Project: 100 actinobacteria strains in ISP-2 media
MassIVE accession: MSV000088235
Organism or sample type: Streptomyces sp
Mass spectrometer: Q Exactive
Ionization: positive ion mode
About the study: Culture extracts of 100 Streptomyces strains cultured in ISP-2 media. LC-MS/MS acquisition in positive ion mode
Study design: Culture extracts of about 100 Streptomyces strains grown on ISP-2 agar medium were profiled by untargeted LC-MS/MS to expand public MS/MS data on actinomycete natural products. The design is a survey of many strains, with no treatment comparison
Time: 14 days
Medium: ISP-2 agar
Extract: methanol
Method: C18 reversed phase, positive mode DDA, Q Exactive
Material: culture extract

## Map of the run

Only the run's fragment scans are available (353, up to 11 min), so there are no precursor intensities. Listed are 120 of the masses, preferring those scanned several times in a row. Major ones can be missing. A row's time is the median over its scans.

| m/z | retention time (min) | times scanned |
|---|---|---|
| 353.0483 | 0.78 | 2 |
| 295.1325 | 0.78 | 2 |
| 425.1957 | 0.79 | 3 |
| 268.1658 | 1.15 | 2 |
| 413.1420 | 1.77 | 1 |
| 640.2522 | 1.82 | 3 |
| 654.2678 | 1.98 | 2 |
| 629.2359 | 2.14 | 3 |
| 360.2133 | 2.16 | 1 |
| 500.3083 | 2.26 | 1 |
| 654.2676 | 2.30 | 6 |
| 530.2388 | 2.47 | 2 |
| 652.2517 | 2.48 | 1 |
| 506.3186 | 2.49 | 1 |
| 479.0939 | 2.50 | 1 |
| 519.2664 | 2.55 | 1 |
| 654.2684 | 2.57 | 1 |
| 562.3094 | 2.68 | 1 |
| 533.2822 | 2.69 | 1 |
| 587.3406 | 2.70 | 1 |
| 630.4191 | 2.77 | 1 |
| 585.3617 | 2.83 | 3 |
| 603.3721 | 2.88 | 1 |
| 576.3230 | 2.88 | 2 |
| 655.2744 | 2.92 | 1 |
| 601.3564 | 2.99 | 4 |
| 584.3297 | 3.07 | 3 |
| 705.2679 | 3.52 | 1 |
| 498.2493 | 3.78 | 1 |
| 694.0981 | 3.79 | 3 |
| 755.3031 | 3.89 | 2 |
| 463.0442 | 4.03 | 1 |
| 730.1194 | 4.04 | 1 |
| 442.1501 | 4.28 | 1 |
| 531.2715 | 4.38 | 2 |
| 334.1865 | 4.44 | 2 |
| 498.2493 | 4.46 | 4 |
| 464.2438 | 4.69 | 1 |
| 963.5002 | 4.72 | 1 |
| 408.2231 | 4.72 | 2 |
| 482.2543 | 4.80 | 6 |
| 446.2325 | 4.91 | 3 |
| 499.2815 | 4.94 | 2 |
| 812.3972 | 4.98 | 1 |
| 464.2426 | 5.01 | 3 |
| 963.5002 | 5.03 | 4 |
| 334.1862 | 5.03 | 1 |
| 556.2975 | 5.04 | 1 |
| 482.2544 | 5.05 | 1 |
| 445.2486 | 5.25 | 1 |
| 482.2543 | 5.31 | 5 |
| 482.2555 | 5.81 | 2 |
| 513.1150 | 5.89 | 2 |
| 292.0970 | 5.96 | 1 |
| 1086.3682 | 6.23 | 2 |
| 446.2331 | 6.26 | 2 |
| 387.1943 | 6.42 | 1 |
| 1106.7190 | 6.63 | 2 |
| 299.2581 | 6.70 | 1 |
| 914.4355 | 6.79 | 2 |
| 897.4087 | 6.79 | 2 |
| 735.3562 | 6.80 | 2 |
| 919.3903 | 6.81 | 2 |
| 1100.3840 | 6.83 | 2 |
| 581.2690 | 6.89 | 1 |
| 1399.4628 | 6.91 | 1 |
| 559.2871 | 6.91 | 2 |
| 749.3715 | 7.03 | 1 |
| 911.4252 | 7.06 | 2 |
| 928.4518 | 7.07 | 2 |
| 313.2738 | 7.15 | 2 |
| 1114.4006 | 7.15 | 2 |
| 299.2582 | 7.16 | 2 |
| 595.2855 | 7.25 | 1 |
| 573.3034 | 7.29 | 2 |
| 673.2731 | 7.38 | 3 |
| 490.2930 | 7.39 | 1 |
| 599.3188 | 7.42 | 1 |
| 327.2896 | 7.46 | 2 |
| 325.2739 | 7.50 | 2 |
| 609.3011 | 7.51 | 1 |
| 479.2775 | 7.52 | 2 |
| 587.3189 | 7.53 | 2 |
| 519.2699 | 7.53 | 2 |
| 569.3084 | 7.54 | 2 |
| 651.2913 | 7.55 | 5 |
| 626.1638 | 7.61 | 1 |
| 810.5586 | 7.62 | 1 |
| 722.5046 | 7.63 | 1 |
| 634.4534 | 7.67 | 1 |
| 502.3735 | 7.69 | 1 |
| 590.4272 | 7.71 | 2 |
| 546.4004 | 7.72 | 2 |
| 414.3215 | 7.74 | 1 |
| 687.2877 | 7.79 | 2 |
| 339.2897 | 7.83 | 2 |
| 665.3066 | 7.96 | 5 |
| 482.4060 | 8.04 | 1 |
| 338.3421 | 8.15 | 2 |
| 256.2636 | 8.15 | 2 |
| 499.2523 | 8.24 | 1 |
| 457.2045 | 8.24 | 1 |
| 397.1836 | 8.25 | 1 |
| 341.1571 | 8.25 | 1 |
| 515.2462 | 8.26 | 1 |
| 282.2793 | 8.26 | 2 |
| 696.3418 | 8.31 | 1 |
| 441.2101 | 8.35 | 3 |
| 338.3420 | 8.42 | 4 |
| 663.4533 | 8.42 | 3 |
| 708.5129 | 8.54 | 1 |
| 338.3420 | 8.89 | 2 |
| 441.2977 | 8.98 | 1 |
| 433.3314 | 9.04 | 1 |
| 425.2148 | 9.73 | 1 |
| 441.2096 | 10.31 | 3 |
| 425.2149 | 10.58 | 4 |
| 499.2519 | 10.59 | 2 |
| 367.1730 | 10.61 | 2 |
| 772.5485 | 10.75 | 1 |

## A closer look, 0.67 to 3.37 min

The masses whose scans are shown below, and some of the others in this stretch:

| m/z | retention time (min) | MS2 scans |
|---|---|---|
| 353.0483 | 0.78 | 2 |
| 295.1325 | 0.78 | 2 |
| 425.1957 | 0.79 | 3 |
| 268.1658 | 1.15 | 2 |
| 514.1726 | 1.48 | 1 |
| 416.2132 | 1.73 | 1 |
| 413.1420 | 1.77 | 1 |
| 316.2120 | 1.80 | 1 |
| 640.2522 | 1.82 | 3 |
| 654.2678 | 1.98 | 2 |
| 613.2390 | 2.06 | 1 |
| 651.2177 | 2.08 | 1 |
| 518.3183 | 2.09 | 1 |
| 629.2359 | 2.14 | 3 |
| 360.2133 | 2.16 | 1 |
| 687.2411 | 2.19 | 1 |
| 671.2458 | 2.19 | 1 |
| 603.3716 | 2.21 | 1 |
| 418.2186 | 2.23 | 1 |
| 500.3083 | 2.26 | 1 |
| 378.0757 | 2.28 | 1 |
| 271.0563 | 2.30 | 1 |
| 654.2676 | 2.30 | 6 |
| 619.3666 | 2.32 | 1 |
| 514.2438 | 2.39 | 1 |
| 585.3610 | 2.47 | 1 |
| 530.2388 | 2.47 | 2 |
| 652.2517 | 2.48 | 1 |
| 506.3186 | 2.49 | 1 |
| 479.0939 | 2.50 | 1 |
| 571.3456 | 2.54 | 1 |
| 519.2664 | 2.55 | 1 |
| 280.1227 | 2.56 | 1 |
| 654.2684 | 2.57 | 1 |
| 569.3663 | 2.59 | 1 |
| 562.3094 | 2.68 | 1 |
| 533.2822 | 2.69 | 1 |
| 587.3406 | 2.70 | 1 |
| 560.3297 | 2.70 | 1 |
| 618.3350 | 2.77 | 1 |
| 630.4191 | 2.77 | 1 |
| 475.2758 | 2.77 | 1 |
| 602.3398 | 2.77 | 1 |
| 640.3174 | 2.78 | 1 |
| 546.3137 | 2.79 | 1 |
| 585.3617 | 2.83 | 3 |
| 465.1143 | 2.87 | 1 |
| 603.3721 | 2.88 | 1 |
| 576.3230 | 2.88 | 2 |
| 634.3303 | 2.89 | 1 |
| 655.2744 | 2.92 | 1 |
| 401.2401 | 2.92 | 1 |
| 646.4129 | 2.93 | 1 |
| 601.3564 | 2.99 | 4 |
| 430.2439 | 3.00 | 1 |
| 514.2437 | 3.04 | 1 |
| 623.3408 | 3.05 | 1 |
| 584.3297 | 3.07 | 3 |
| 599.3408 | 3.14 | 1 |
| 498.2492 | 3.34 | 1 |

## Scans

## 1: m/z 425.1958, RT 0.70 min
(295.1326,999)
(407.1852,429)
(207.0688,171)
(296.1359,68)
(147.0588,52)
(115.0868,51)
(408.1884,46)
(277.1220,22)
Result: Tentative composition C25H29O6+.
Peak assignments: 407.1852: C25H27O5+ loss of H2O; 295.1326: C19H19O3+ loss of C6H10O3

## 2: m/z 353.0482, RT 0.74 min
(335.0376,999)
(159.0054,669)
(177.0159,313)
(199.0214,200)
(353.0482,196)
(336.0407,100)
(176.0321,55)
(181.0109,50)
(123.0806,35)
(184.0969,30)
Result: Tentatively O=C(O)c1ccc(OC2OC(C(=O)O)C(O)C(O)C2O)cc1O or a related isomer (C13H14O10, [M+Na]+). Class: Organooxygen compounds.
Peak assignments: 353.0482: C13H14NaO10+ (precursor); 335.0376: C13H12NaO9+ loss of H2O; 199.0214: C6H8NaO6+ loss of C7H6O4; 181.0109: C6H6NaO5+ loss of C7H8O5; 177.0159: C7H6NaO4+ loss of C6H8O6; 159.0054: C7H4NaO3+ loss of C6H10O7
Candidates for C13H14O10 [M+Na]+, with the chance of each: O=C(O)c1ccc(OC2OC(C(=O)O)C(O)C(O)C2O)cc1O 33%; O=C(O)c1cccc(OC2OC(C(=O)O)C(O)C(O)C2O)c1O 11%; O=C(O)c1ccc(O)cc1OC1OC(C(=O)O)C(O)C(O)C1O 5%; O=C(O)c1cc(OC2OC(C(=O)O)C(O)C(O)C2O)ccc1O 4%; not listed 47%

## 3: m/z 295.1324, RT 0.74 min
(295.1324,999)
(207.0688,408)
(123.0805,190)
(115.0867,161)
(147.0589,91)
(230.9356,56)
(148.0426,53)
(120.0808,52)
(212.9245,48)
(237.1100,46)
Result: Candidate ion formulas, none certain: C11H23N2O5S+ 0.88. Top candidate: [M+H]+ of C11H22N2O5S. Under C11H23N2O5S+: fragment formulas: 207.0688 C8H15O4S+, 148.0426 C5H10NO2S+, 147.0589 C5H11N2OS+, 123.0805 C8H11O+, 120.0808 C8H10N+, 115.0867 C5H11N2O+. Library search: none.

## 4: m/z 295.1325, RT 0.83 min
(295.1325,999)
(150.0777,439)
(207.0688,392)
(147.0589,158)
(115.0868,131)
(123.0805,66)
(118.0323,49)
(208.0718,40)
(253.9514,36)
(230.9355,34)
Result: Low-mass fragments fit 115.0868 C5H11N2O+. Formula: undetermined. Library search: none.

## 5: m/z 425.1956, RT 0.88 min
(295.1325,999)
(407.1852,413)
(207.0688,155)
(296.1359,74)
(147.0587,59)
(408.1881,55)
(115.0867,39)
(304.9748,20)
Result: Tentative composition C25H29O6+.
Peak assignments: 407.1852: C25H27O5+ loss of H2O; 295.1325: C19H19O3+ loss of C6H10O3

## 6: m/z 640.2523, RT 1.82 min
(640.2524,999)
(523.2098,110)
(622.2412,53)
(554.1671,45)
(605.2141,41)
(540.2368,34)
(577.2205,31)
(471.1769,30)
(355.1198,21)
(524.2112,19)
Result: Precursor loses H2O to 622.2412, H2O + NH3 to 605.2141. Formula: undetermined. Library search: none.

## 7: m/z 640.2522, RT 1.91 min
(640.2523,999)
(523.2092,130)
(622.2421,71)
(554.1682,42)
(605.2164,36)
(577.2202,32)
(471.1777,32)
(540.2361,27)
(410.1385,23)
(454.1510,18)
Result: Precursor loses H2O to 622.2421, H2O + NH3 to 605.2164. Candidate ion formulas, none certain: C35H39NNaO9+ 0.30. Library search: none.

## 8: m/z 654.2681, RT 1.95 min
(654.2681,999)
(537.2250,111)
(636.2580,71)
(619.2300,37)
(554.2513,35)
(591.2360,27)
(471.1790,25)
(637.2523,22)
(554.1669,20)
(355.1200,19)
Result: Precursor loses H2O to 636.2580, H2O + NH3 to 619.2300. Formula: undetermined. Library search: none.

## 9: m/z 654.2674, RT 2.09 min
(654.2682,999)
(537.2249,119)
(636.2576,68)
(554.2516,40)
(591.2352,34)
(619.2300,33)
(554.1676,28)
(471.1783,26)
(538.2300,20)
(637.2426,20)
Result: Precursor loses NH3 to 637.2426, H2O to 636.2576, H2O + NH3 to 619.2300. Candidate ion formulas, none certain: C36H41NNaO9+ 0.31; C33H40N3O11+ 0.25. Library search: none.

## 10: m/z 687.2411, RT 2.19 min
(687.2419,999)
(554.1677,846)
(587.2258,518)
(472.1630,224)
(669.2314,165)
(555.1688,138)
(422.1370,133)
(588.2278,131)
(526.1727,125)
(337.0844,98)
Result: Precursor loses H2O to 669.2314. Candidate ion formulas, none certain: C34H43N2O9S2+ 0.21; C33H39N2O14+ 0.19. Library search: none.

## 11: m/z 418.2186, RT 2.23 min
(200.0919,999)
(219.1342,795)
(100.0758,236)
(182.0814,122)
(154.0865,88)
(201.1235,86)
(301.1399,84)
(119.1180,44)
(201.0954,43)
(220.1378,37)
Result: Ion C18H32N3O8+, likely [M+H]+ of C18H31N3O8; structure open.
Peak assignments: 301.1399: C13H21N2O6+ loss of C5H11NO2; 219.1342: C9H19N2O4+ loss of C9H13NO4; 201.1235: C9H17N2O3+; 200.0919: C9H14NO4+; 182.0814: C9H12NO3+; 154.0865: C8H12NO2+; 119.1180: C5H15N2O+; 100.0758: C5H10NO+

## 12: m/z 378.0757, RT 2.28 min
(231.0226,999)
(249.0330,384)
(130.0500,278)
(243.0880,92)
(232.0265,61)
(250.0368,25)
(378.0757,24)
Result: Ion C16H16N3O6S+, likely [M+H]+ of C16H15N3O6S; structure open. Class: Carboxylic acids and derivatives.
Peak assignments: 378.0757: C16H16N3O6S+ (precursor); 249.0330: C11H9N2O3S+ loss of C5H7NO3; 231.0226: C11H7N2O2S+ loss of C5H9NO4; 130.0500: C5H8NO3+

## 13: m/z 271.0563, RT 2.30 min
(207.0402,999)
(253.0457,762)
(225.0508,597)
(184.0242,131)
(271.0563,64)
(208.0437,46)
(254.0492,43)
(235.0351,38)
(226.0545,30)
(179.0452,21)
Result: Tentative composition C10H11N2O7+.
Peak assignments: 271.0563: C10H11N2O7+ (precursor); 253.0457: C10H9N2O6+ loss of H2O; 225.0508: C9H9N2O5+ loss of CH2O2; 207.0402: C9H7N2O4+ loss of CH2O2 + H2O; 184.0242: C7H6NO5+ loss of C3H5NO2

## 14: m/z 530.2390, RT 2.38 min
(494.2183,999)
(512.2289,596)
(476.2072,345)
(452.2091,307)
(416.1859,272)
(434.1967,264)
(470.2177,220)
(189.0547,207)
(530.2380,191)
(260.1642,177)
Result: Ion formula C28H36NO9+; adduct and structure open.
Peak assignments: 530.2380: C28H36NO9+ (precursor); 512.2289: C28H34NO8+ loss of H2O; 494.2183: C28H32NO7+ loss of 2 H2O; 476.2072: C28H30NO6+ loss of 3 H2O; 470.2177: C26H32NO7+ loss of C2H4O2; 452.2091: C26H30NO6+ loss of C2H6O3; 434.1967: C26H28NO5+; 416.1859: C26H26NO4+; 260.1642: C16H22NO2+; 189.0547: C11H9O3+

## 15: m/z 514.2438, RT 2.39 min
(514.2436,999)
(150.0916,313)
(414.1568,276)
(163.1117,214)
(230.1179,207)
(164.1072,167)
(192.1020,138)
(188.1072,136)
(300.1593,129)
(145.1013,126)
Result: Tentative composition C28H36NO8+.
Peak assignments: 514.2436: C28H36NO8+ (precursor); 414.1568: C22H24NO7+ loss of C6H12O; 300.1593: C18H22NO3+; 230.1179: C14H16NO2+; 192.1020: C11H14NO2+; 188.1072: C12H14NO+; 164.1072: C10H14NO+; 163.1117: C11H15O+; 150.0916: C9H12NO+; 145.1013: C11H13+

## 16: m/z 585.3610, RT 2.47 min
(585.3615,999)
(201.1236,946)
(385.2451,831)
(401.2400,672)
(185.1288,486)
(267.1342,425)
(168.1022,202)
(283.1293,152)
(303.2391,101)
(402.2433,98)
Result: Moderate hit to dehydroxynocardamine, O=C1CCC(=O)NCCCCCN(O)C(=O)CCC(=O)NCCCCCN(O)C(=O)CCC(=O)NCCCCCN1; C27H48N6O8 as [M+H]+. The formula is firmer than the structure. Belongs to Macrolactams.
Peak assignments: 585.3615: C27H49N6O8+ (precursor); 401.2400: C18H33N4O6+ loss of C9H16N2O2; 385.2451: C18H33N4O5+; 303.2391: C14H31N4O3+; 201.1236: C9H17N2O3+; 185.1288: C9H17N2O2+; 168.1022: C9H14NO2+

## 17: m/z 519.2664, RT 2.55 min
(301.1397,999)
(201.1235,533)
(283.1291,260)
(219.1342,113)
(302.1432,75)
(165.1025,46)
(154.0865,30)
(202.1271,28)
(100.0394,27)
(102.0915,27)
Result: Ion C22H39N4O10+, likely [M+H]+ of C22H38N4O10; structure open. Class: Fatty Acyls.
Peak assignments: 301.1397: C13H21N2O6+; 283.1291: C13H19N2O5+; 219.1342: C9H19N2O4+; 201.1235: C9H17N2O3+; 165.1025: C9H13N2O+
Candidates for C22H38N4O10 [M+H]+, with the chance of each: O=C(O)CCC(=O)NCCCCCN(O)C(=O)CCC(=O)NCCCCCN(O)C(=O)CCC(=O)O (in silico) 22%; not listed 78%

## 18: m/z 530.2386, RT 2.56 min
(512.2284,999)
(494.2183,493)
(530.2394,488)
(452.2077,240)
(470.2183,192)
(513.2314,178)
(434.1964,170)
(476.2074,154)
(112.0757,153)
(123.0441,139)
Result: Tentative composition C28H36NO9+.
Peak assignments: 530.2394: C28H36NO9+ (precursor); 512.2284: C28H34NO8+ loss of H2O; 494.2183: C28H32NO7+ loss of 2 H2O; 476.2074: C28H30NO6+ loss of 3 H2O; 470.2183: C26H32NO7+ loss of C2H4O2; 452.2077: C26H30NO6+ loss of C2H6O3; 434.1964: C26H28NO5+; 123.0441: C7H7O2+; 112.0757: C6H10NO+

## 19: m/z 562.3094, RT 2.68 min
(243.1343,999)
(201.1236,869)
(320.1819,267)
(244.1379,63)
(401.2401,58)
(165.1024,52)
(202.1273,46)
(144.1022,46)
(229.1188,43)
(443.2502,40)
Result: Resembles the [M+H]+ spectrum of MFO-1 (CC(=O)N(O)CCCCCN=C(O)CCC(=O)N(O)CCCCCN=C(O)CCC(=O)N(O)CCCCC(=O)O, m/z 576.3239); the precursor differs by -CH2. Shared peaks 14, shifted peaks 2. Likely C24H43N5O10, observed as [M+H]+. Treat the relationship as a lead only.
Peak assignments: 443.2502: C20H35N4O7+ loss of C4H9NO3; 320.1819: C13H26N3O6+; 243.1343: C11H19N2O4+; 229.1188: C10H17N2O4+; 201.1236: C9H17N2O3+; 165.1024: C9H13N2O+; 144.1022: C7H14NO2+

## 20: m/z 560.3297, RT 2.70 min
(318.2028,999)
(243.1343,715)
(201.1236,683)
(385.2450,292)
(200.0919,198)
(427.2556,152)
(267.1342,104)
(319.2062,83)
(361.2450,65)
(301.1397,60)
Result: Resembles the [M+H]+ spectrum of MFO-1 (CC(=O)N(O)CCCCCN=C(O)CCC(=O)N(O)CCCCCN=C(O)CCC(=O)N(O)CCCCC(=O)O, m/z 576.3239); the precursor differs by -O. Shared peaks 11, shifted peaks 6. Ion C25H46N5O9+, neutral C25H45N5O9. The link is tentative.
Peak assignments: 427.2556: C20H35N4O6+ loss of C5H11NO3; 361.2450: C16H33N4O5+ loss of C9H13NO4; 318.2028: C14H28N3O5+; 301.1397: C13H21N2O6+; 267.1342: C13H19N2O4+; 243.1343: C11H19N2O4+; 201.1236: C9H17N2O3+; 200.0919: C9H14NO4+

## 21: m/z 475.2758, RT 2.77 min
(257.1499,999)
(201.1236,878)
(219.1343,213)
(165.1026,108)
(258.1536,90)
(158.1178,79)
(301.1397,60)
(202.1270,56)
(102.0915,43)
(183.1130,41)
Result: Ion C21H39N4O8+, likely [M+H]+ of C21H38N4O8; structure open. Class: Fatty Acyls.
Peak assignments: 301.1397: C13H21N2O6+ loss of C8H18N2O2; 257.1499: C12H21N2O4+; 219.1343: C9H19N2O4+; 201.1236: C9H17N2O3+; 183.1130: C9H15N2O2+; 165.1026: C9H13N2O+; 158.1178: C8H16NO2+; 102.0915: C5H12NO+
Candidates for C21H38N4O8 [M+H]+, with the chance of each: CCC(=O)N(O)CCCCCNC(=O)CCC(=O)N(O)CCCCCNC(=O)CCC(=O)O (in silico) 13%; CCC(=O)NCCCCCN(O)C(=O)CCC(=O)NCCCCCN(O)C(=O)CCC(=O)O (in silico) 3%; not listed 84%

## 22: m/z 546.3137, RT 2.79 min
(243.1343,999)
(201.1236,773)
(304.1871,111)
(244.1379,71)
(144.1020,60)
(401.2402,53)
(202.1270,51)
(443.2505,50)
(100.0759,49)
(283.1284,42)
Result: Ion C24H44N5O9+, likely [M+H]+ of C24H43N5O9; structure open. Class: Fatty Acyls.
Peak assignments: 443.2505: C20H35N4O7+ loss of C4H9NO2; 401.2402: C18H33N4O6+ loss of C6H11NO3; 304.1871: C13H26N3O5+; 283.1284: C13H19N2O5+; 243.1343: C11H19N2O4+; 201.1236: C9H17N2O3+; 144.1020: C7H14NO2+; 100.0759: C5H10NO+
Candidates for C24H43N5O9 [M+H]+, with the chance of each: CC(=O)N(O)CCCCCNC(=O)CCC(=O)N(O)CCCCCNC(=O)CCC(=O)N(O)CCCC=O (in silico) 16%; CC(=O)N(O)CCCCCNC(=O)CCC(=O)N(O)CCCCCNC(=O)CCC(=O)NCCCC(=O)O (in silico) 4%; not listed 80%

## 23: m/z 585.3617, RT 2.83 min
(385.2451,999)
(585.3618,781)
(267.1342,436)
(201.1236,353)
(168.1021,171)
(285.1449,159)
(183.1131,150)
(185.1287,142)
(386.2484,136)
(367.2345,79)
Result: dehydroxynocardamine, C27H48N6O8, [M+H]+, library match (level 2). SMILES C1CCCNC(=O)CCC(=O)NCCCCCNC(=O)CCC(=O)N(O)CCCCCNC(=O)CCC(=O)N(O)C1. (Macrolactams).
Peak assignments: 585.3618: C27H49N6O8+ (precursor); 385.2451: C18H33N4O5+; 201.1236: C9H17N2O3+; 185.1287: C9H17N2O2+; 183.1131: C9H15N2O2+; 168.1021: C9H14NO2+

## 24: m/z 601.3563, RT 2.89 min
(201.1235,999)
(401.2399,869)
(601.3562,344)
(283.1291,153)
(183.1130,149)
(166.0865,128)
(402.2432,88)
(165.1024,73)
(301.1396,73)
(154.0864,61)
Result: Putatively deferrioxamine E (C27H48N6O9, [M+H]+): C1CCCN(O)C(=O)CCC(=O)NCCCCCN(O)C(=O)CCC(=O)NCCCCCN(O)C(=O)CCC(=O)NC1. Class: Phenylpropanoids and polyketides / Macrolactams.
Peak assignments: 601.3562: C27H49N6O9+ (precursor); 401.2399: C18H33N4O6+; 201.1235: C9H17N2O3+; 183.1130: C9H15N2O2+; 166.0865: C9H12NO2+; 165.1024: C9H13N2O+; 154.0864: C8H12NO2+

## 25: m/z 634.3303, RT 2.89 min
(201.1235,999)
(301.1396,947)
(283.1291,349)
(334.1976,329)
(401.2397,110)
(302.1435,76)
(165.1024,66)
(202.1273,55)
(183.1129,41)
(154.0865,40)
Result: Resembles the [M+H]+ spectrum of MFO-1 (CC(=O)N(O)CCCCCN=C(O)CCC(=O)N(O)CCCCCN=C(O)CCC(=O)N(O)CCCCC(=O)O, m/z 576.3239); the precursor differs by +C2H2O2. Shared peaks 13, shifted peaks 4. Ion C27H48N5O12+, neutral C27H47N5O12. The link is tentative.
Peak assignments: 334.1976: C14H28N3O6+; 301.1396: C13H21N2O6+; 283.1291: C13H19N2O5+; 201.1235: C9H17N2O3+; 183.1129: C9H15N2O2+; 165.1024: C9H13N2O+; 154.0865: C8H12NO2+

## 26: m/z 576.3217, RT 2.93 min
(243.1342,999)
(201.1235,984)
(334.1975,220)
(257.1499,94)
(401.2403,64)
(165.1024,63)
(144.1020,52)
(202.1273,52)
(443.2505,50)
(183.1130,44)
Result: Level 2: MFO-1 | C25H45N5O10 | [M+H]+ | ON(CCCCC(=O)O)C(=O)CCC(O)=NCCCCCN(O)C(=O)CCC(O)=NCCCCCN(O)C(C)=O. (Lipids and lipid-like molecules > Fatty Acyls).
Peak assignments: 443.2505: C20H35N4O7+ loss of C5H11NO3; 334.1975: C14H28N3O6+ (*N(O)CCCCCN=C(O)CCC(=O)N(O)CCCCC(=O)O); 243.1342: C11H19N2O4+ (*C(=O)CCC(O)=NCCCCCN(O)C(C)=O); 201.1235: C9H17N2O3+ (*CC(O)=NCCCCCN(O)C(C)=O); 183.1130: C9H15N2O2+; 165.1024: C9H13N2O+; 144.1020: C7H14NO2+ (*CCCCCN(O)C(C)=O)

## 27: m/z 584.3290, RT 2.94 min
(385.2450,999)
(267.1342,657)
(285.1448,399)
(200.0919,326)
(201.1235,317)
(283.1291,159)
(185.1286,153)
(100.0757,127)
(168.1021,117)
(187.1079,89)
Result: Ion C27H46N5O9+, likely [M+H]+ of C27H45N5O9; structure open. A better scan would help confirm this.
Peak assignments: 285.1448: C13H21N2O5+; 283.1291: C13H19N2O5+; 267.1342: C13H19N2O4+; 201.1235: C9H17N2O3+; 200.0919: C9H14NO4+; 187.1079: C8H15N2O3+; 185.1286: C9H17N2O2+; 168.1021: C9H14NO2+; 100.0757: C5H10NO+

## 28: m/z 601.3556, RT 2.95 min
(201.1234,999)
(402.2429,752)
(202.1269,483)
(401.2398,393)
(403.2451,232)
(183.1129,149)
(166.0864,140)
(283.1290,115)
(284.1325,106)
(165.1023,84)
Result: Ion C27H49N6O9+, likely [M+H]+ of C27H48N6O9; structure open.
Peak assignments: 401.2398: C18H33N4O6+; 201.1234: C9H17N2O3+; 183.1129: C9H15N2O2+; 166.0864: C9H12NO2+; 165.1023: C9H13N2O+
Candidates for C27H48N6O9 [M+H]+, with the chance of each: deferrioxamine E, O=C1CCC(O)=NCCCCCN(O)C(=O)CCC(O)=NCCCCCN(O)C(=O)CCC(O)=NCCCCCN1O 23%; not listed 77%

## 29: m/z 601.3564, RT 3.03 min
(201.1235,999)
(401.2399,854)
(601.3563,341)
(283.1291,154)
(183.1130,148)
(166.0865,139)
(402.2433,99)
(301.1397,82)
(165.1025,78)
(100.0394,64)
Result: [M+H]+, C27H48N6O9, O=C1CCC(=O)N(O)CCCCCNC(=O)CCC(=O)N(O)CCCCCNC(=O)CCC(=O)N(O)CCCCCN1, deferrioxamine E [level 2]. Belongs to Phenylpropanoids and polyketides / Macrolactams.
Peak assignments: 601.3563: C27H49N6O9+ (precursor); 401.2399: C18H33N4O6+; 201.1235: C9H17N2O3+; 183.1130: C9H15N2O2+; 166.0865: C9H12NO2+; 165.1025: C9H13N2O+; 100.0394: C4H6NO2+

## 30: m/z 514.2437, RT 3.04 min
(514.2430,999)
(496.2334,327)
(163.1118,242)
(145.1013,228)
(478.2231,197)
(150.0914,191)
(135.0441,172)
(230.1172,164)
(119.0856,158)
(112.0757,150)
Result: Tentative composition C28H36NO8+.
Peak assignments: 514.2430: C28H36NO8+ (precursor); 496.2334: C28H34NO7+ loss of H2O; 478.2231: C28H32NO6+ loss of 2 H2O; 230.1172: C14H16NO2+; 163.1118: C11H15O+; 150.0914: C9H12NO+; 145.1013: C11H13+; 135.0441: C8H7O2+; 119.0856: C9H11+; 112.0757: C6H10NO+

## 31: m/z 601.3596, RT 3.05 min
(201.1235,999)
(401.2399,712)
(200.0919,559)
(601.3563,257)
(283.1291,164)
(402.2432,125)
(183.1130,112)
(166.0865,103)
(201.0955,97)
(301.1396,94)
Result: [M+H]+ of C27H48N6O9, probably deferrioxamine E, O=C1CCC(O)=NCCCCCN(O)C(=O)CCC(O)=NCCCCCN(O)C(=O)CCC(O)=NCCCCCN1O. Class: Macrolactams.
Peak assignments: 601.3563: C27H49N6O9+ (precursor); 401.2399: C18H33N4O6+; 201.1235: C9H17N2O3+; 200.0919: C9H14NO4+; 183.1130: C9H15N2O2+; 166.0865: C9H12NO2+
Candidates for C27H48N6O9 [M+H]+, with the chance of each: deferrioxamine E, O=C1CCC(O)=NCCCCCN(O)C(=O)CCC(O)=NCCCCCN(O)C(=O)CCC(O)=NCCCCCN1O 74%; not listed 26%

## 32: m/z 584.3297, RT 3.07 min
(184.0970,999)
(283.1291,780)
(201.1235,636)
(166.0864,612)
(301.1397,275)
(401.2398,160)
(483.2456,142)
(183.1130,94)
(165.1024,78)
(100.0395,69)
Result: Ion C27H46N5O9+, likely [M+H]+ of C27H45N5O9; structure open.
Peak assignments: 483.2456: C22H35N4O8+ loss of C5H11NO; 401.2398: C18H33N4O6+ loss of C9H13NO3; 301.1397: C13H21N2O6+; 283.1291: C13H19N2O5+; 201.1235: C9H17N2O3+; 184.0970: C9H14NO3+; 183.1130: C9H15N2O2+; 166.0864: C9H12NO2+; 165.1024: C9H13N2O+; 100.0395: C4H6NO2+

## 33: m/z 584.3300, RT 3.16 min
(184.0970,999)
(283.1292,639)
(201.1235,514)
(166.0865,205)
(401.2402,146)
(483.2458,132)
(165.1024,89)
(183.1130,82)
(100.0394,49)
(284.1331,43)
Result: Ion C27H46N5O9+, likely [M+H]+ of C27H45N5O9; structure open.
Peak assignments: 483.2458: C22H35N4O8+ loss of C5H11NO; 401.2402: C18H33N4O6+ loss of C9H13NO3; 283.1292: C13H19N2O5+; 201.1235: C9H17N2O3+; 184.0970: C9H14NO3+; 183.1130: C9H15N2O2+; 166.0865: C9H12NO2+; 165.1024: C9H13N2O+; 100.0394: C4H6NO2+

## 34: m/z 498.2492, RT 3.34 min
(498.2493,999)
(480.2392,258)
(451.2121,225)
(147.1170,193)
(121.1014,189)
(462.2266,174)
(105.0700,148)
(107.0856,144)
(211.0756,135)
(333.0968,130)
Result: Tentative composition C28H36NO7+.
Peak assignments: 498.2493: C28H36NO7+ (precursor); 480.2392: C28H34NO6+ loss of H2O; 462.2266: C28H32NO5+ loss of 2 H2O; 451.2121: C27H31O6+ loss of CH5NO; 333.0968: C17H17O7+ loss of C11H19N; 211.0756: C14H11O2+; 147.1170: C11H15+; 121.1014: C9H13+; 107.0856: C8H11+; 105.0700: C8H9+

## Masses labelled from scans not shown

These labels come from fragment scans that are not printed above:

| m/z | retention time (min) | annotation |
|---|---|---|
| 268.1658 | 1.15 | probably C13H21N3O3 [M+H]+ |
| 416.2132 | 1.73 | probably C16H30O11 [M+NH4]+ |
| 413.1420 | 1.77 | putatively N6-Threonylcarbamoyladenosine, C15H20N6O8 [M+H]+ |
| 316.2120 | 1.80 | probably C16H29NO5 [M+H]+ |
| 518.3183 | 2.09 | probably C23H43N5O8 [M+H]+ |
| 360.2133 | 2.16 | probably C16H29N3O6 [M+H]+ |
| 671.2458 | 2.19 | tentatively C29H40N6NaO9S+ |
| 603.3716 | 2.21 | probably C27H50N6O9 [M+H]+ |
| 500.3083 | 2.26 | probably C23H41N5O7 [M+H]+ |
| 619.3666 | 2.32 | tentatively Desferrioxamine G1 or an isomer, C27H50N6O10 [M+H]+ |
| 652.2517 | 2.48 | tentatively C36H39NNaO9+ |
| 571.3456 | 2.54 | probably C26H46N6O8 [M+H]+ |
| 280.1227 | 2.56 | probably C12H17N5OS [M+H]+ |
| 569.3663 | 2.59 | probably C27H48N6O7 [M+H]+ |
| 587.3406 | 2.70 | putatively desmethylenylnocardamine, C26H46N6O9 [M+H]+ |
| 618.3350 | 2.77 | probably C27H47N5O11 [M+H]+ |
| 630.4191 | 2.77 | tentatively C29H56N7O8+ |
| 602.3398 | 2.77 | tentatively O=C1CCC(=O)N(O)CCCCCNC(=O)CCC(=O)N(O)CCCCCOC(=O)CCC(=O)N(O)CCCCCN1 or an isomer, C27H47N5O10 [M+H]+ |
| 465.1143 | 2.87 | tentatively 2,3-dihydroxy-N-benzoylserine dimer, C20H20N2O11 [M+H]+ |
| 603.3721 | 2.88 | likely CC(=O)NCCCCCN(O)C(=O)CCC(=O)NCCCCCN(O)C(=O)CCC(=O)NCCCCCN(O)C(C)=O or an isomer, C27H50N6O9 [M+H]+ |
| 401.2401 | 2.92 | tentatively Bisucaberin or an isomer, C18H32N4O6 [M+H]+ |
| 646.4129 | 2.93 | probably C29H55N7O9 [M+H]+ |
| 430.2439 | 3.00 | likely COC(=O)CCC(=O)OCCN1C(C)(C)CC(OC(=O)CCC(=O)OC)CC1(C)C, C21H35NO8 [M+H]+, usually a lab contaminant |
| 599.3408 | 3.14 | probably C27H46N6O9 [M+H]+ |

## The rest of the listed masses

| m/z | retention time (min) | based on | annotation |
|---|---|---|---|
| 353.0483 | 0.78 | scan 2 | tentatively O=C(O)c1ccc(OC2OC(C(=O)O)C(O)C(O)C2O)cc1O or an isomer, C13H14O10 [M+Na]+ |
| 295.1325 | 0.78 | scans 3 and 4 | unassigned |
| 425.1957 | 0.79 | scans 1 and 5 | tentatively C25H29O6+ |
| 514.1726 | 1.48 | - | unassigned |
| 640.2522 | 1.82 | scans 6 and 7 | unassigned |
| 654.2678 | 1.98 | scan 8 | unassigned |
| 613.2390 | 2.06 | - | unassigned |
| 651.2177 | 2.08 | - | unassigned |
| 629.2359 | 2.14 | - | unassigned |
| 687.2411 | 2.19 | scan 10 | unassigned |
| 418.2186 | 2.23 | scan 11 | probably C18H31N3O8 [M+H]+ |
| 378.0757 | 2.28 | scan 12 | probably C16H15N3O6S [M+H]+ |
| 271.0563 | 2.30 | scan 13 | tentatively C10H11N2O7+ |
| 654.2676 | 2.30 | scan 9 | unassigned |
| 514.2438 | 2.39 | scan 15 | tentatively C28H36NO8+ |
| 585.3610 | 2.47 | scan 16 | tentatively dehydroxynocardamine or an isomer, C27H48N6O8 [M+H]+ |
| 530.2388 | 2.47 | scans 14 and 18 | C28H36NO9+ |
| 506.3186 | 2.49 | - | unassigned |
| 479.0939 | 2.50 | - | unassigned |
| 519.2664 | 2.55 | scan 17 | probably C22H38N4O10 [M+H]+ |
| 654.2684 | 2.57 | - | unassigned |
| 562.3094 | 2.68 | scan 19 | probably C24H43N5O10 [M+H]+ |
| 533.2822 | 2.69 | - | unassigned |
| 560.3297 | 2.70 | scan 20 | probably C25H45N5O9 [M+H]+ |
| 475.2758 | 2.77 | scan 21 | probably C21H38N4O8 [M+H]+ |
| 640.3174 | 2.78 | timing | probably [M+Na]+ of the molecule that gives 618.3350 (C27H47N5O11) |
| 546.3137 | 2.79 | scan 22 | probably C24H43N5O9 [M+H]+ |
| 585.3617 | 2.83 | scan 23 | putatively dehydroxynocardamine, C27H48N6O8 [M+H]+ |
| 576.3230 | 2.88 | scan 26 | putatively MFO-1, C25H45N5O10 [M+H]+ |
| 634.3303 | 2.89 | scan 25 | probably C27H47N5O12 [M+H]+ |
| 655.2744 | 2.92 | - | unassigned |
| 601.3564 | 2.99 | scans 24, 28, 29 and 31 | putatively deferrioxamine E, C27H48N6O9 [M+H]+ |
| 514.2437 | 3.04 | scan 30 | tentatively C28H36NO8+ |
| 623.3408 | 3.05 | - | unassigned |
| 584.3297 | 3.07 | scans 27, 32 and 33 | probably C27H45N5O9 [M+H]+ |
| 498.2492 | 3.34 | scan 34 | tentatively C28H36NO7+ |

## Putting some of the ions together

- At 2.77 min, 2 masses probably come from one molecule, C27H47N5O11: 618.3350 [M+H]+ and 640.3174 [M+Na]+.